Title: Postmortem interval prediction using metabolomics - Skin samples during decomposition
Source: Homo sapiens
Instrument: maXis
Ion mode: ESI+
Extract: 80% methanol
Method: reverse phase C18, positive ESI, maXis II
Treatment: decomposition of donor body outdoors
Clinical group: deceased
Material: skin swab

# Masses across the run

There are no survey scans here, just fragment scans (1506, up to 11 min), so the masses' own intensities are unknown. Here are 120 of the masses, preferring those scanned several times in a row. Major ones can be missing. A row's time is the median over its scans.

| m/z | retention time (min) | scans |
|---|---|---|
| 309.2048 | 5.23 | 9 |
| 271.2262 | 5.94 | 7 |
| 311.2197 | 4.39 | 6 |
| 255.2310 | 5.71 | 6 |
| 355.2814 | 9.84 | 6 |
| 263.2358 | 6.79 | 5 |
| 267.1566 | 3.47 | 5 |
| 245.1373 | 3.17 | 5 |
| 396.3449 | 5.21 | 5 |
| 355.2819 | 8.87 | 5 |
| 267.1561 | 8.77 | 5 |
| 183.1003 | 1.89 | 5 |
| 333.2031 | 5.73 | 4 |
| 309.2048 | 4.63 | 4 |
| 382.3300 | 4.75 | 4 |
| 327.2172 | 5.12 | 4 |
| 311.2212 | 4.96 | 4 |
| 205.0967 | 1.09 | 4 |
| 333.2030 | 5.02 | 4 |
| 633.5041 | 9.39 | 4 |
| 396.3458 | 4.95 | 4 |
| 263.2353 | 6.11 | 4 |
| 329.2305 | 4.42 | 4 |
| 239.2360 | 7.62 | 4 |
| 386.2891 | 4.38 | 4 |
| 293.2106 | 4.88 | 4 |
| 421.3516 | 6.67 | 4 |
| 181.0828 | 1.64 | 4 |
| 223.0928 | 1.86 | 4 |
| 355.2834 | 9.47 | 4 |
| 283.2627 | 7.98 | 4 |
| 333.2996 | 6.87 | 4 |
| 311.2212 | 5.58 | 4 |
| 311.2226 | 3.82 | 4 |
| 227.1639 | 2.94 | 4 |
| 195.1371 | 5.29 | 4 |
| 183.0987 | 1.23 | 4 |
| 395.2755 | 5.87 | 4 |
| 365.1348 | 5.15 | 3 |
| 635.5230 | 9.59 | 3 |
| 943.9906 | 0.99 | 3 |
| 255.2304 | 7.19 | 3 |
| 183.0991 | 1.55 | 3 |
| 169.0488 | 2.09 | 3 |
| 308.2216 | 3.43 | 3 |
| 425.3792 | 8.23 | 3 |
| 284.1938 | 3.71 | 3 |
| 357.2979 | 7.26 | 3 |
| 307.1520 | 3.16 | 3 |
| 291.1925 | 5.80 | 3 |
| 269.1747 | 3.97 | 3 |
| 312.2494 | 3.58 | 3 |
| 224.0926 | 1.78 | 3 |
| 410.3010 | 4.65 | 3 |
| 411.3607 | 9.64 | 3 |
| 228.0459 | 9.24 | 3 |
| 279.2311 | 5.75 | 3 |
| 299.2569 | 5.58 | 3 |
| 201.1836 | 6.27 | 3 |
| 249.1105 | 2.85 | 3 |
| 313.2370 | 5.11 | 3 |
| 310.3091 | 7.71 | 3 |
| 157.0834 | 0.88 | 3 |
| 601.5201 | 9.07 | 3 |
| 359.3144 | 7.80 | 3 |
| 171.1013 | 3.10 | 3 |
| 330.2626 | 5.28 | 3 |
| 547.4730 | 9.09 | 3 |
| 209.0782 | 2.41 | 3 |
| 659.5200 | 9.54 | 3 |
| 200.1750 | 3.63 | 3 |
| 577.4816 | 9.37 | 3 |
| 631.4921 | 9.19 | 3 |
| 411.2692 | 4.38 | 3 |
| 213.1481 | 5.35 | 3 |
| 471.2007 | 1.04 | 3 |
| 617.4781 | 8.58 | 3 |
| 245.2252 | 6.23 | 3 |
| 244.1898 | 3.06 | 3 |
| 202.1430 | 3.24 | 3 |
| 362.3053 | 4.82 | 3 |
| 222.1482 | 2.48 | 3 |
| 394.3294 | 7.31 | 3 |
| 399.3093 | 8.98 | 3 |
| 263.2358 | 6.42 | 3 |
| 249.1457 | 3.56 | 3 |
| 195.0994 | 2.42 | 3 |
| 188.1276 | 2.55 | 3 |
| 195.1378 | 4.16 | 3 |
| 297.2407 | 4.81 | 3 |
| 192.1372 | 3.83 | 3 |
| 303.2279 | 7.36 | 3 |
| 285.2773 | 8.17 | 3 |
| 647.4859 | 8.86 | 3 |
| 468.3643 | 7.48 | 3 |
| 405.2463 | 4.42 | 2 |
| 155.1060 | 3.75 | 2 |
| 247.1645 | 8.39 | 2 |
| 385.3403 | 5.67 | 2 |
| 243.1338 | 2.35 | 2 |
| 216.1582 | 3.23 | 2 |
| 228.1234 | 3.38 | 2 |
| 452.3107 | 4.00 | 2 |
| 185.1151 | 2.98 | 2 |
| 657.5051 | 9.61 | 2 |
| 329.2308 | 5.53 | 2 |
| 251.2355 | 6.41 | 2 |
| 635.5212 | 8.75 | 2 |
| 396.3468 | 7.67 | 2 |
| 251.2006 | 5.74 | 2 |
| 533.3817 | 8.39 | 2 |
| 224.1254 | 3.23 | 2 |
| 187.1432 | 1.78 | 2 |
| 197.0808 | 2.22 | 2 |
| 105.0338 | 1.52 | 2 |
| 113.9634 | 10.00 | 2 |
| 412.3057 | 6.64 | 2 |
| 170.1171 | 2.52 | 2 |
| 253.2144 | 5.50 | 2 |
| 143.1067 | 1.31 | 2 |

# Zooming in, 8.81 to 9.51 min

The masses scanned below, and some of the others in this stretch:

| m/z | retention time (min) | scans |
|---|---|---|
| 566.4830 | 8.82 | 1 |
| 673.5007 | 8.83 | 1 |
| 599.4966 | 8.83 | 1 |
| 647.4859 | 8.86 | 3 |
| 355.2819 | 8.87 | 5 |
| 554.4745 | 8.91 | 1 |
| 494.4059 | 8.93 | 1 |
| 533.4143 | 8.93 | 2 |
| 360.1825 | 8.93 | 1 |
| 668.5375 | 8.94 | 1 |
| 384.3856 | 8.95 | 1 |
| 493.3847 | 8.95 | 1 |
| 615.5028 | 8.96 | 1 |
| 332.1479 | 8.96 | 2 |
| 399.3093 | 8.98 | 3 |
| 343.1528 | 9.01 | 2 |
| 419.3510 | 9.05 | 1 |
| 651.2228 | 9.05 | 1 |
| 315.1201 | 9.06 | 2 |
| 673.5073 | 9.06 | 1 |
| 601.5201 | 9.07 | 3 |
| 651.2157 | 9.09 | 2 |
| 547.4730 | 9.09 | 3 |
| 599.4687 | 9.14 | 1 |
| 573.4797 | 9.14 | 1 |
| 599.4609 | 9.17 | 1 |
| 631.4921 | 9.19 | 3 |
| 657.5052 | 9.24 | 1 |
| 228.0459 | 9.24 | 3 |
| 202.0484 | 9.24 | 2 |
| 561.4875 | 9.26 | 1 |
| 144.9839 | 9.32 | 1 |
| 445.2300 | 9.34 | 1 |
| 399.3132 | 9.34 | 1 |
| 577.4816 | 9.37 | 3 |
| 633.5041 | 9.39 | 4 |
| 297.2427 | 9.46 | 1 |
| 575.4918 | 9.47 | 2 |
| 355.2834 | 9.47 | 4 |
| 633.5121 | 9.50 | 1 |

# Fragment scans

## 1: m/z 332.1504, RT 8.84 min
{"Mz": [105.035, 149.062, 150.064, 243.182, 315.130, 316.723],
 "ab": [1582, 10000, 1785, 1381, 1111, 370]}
Tentative composition C18H22NO5+. This scan alone may not settle the call. Some main peaks are unassigned, so the spectrum may be mixed.

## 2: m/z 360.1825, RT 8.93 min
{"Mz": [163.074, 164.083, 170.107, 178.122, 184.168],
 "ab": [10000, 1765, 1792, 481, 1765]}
[M+NH4]+ of C20H22O5; a weak lead is Di(propylene glycol) dibenzoate, CC(COCC(C)OC(=O)c1ccccc1)OC(=O)c1ccccc1 or something close to it. This scan alone may not settle the call.
Fragment ions:
  163.074 C10H11O2+
  178.122 C11H16NO+
Possible structures for C20H22O5 [M+NH4]+ (probability):
  Di(propylene glycol) dibenzoate, CC(COCC(C)OC(=O)c1ccccc1)OC(=O)c1ccccc1: 0.23
  2-(2-benzoyloxypropoxy)propyl benzoate, CC(COC(=O)c1ccccc1)OCC(C)OC(=O)c1ccccc1: 0.08
  2-(1-benzoyloxypropan-2-yloxy)propyl benzoate, CC(COC(=O)c1ccccc1)OC(C)COC(=O)c1ccccc1: 0.07
  3-(3-benzoyloxypropoxy)propyl benzoate, O=C(OCCCOCCCOC(=O)c1ccccc1)c1ccccc1: 0.06
  something else: 0.56

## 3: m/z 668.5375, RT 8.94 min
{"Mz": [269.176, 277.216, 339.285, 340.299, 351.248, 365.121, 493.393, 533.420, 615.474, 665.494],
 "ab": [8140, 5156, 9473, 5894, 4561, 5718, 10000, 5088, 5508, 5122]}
Tentative composition C39H74NO7+. The call may need more than this one scan.

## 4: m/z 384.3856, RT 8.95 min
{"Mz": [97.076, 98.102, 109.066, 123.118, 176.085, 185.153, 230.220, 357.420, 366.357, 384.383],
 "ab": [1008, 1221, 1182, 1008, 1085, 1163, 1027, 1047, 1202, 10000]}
Tentative composition C24H50NO2+. This scan alone may not settle the call.

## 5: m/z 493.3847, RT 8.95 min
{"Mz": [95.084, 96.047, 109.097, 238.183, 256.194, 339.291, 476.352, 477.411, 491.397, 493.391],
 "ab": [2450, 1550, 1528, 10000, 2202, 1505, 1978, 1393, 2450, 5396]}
Not annotated.

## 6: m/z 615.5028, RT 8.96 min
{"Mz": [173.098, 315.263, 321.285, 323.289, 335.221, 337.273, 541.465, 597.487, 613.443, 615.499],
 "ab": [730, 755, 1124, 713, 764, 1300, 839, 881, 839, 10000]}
Tentative composition C39H67O5+. This scan alone may not settle the call.

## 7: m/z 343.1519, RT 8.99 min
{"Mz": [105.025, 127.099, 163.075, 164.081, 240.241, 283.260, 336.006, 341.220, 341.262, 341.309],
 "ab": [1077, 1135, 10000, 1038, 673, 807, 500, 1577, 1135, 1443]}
[M+H]+ of C20H22O5, probably Di(propylene glycol) dibenzoate, CC(COCC(C)OC(=O)c1ccccc1)OC(=O)c1ccccc1.
Fragment ions:
  163.075 C10H11O2+ (*CC(C)OC(=O)c1ccccc1)
Possible structures for C20H22O5 [M+H]+ (probability):
  Di(propylene glycol) dibenzoate, CC(COCC(C)OC(=O)c1ccccc1)OC(=O)c1ccccc1: 0.81
  something else: 0.19

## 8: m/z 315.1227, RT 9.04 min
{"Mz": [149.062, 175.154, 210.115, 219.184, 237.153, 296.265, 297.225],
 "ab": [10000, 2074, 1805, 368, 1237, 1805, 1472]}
Tentative composition C18H19O5+. This scan alone may not settle the call. Some main peaks are unassigned, so the spectrum may be mixed.

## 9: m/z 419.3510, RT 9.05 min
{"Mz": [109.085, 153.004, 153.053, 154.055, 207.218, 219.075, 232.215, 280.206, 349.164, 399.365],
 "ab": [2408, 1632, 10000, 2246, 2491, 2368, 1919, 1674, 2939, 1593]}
Tentative composition C27H47O3+. This scan alone may not settle the call.

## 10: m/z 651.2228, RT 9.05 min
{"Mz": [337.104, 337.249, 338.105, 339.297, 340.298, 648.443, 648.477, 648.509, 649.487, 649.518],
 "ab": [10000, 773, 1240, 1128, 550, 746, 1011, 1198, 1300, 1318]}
Ion formula C36H36NaO10+; adduct and structure open. This scan alone may not settle the call.

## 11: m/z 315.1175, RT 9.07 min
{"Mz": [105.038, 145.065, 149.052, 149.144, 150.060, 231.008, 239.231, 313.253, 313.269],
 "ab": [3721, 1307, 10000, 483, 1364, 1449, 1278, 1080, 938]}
Tentative composition C16H20NaO5+. This scan alone may not settle the call. Some main peaks are unassigned, so the spectrum may be mixed.

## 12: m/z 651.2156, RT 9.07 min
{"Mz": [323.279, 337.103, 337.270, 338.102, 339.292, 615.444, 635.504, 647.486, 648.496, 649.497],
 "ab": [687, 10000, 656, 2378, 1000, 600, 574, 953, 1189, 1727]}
Ion formula C36H36NaO10+; adduct and structure open. This scan alone may not settle the call.

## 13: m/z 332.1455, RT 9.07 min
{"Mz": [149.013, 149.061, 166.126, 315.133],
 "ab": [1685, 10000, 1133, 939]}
Ion formula C18H22NO5+; adduct and structure open. This scan alone may not settle the call.
Fragment ions:
  149.061 C9H9O2+

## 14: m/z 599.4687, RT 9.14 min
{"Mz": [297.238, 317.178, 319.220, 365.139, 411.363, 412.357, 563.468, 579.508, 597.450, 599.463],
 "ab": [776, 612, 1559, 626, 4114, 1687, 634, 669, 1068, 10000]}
Tentative composition C38H63O5+. This scan alone may not settle the call.

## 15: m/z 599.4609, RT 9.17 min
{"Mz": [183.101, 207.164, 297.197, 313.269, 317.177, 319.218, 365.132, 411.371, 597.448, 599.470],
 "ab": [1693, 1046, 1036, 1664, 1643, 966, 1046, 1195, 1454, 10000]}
Tentative composition C38H63O5+. This scan alone may not settle the call.

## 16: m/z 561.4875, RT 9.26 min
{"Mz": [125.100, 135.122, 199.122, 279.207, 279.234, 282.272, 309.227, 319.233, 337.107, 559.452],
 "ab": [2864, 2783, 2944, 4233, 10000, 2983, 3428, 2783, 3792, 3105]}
Tentative composition C36H65O4+. This scan alone may not settle the call. Some main peaks are unassigned, so the spectrum may be mixed.

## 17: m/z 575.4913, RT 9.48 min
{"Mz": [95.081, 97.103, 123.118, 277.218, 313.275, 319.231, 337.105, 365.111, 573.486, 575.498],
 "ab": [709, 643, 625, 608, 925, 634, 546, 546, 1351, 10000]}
Low-mass fragments fit 123.118 C9H15+, 97.103 C7H13+.

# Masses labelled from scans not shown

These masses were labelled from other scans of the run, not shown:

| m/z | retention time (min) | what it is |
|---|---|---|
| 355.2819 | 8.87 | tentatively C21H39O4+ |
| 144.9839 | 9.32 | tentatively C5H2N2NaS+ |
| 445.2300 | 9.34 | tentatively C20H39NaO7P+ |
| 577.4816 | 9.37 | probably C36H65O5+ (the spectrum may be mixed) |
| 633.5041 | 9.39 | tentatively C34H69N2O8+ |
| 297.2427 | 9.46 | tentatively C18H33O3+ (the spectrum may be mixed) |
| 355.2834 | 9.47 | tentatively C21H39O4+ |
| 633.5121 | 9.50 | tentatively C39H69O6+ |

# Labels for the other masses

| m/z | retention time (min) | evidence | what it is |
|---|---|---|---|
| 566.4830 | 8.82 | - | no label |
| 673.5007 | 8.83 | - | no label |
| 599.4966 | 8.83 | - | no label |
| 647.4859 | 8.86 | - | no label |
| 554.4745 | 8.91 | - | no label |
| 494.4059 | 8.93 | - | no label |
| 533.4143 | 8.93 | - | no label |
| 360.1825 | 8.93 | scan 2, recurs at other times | tentatively Di(propylene glycol) dibenzoate or an isomer, C20H22O5 [M+NH4]+, usually a lab contaminant (perhaps background, or a peak's tail) |
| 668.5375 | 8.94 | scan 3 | tentatively C39H74NO7+ |
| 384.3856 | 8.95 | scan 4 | tentatively C24H50NO2+ |
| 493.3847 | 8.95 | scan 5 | no label |
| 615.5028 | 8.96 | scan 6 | tentatively C39H67O5+ |
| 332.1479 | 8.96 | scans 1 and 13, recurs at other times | tentatively C18H22NO5+ (the spectrum may be mixed) (perhaps background, or a peak's tail) |
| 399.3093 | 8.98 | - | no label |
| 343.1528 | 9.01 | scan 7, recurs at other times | likely Di(propylene glycol) dibenzoate, C20H22O5 [M+H]+, usually a lab contaminant (perhaps background, or a peak's tail) |
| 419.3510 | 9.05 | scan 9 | tentatively C27H47O3+ |
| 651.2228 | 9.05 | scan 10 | probably C36H36NaO10+ |
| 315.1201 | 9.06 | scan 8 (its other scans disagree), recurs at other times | tentatively C18H19O5+ (the spectrum may be mixed) (perhaps background, or a peak's tail) |
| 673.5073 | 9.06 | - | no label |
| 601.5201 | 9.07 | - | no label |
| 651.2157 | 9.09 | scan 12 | probably C36H36NaO10+ |
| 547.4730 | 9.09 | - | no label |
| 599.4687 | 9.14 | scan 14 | tentatively C38H63O5+ |
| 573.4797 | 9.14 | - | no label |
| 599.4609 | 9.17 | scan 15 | tentatively C38H63O5+ |
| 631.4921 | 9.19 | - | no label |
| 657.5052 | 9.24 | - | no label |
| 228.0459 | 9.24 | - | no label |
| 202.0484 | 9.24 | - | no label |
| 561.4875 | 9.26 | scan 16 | tentatively C36H65O4+ (the spectrum may be mixed) |
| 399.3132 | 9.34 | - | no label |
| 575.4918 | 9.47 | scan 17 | no label |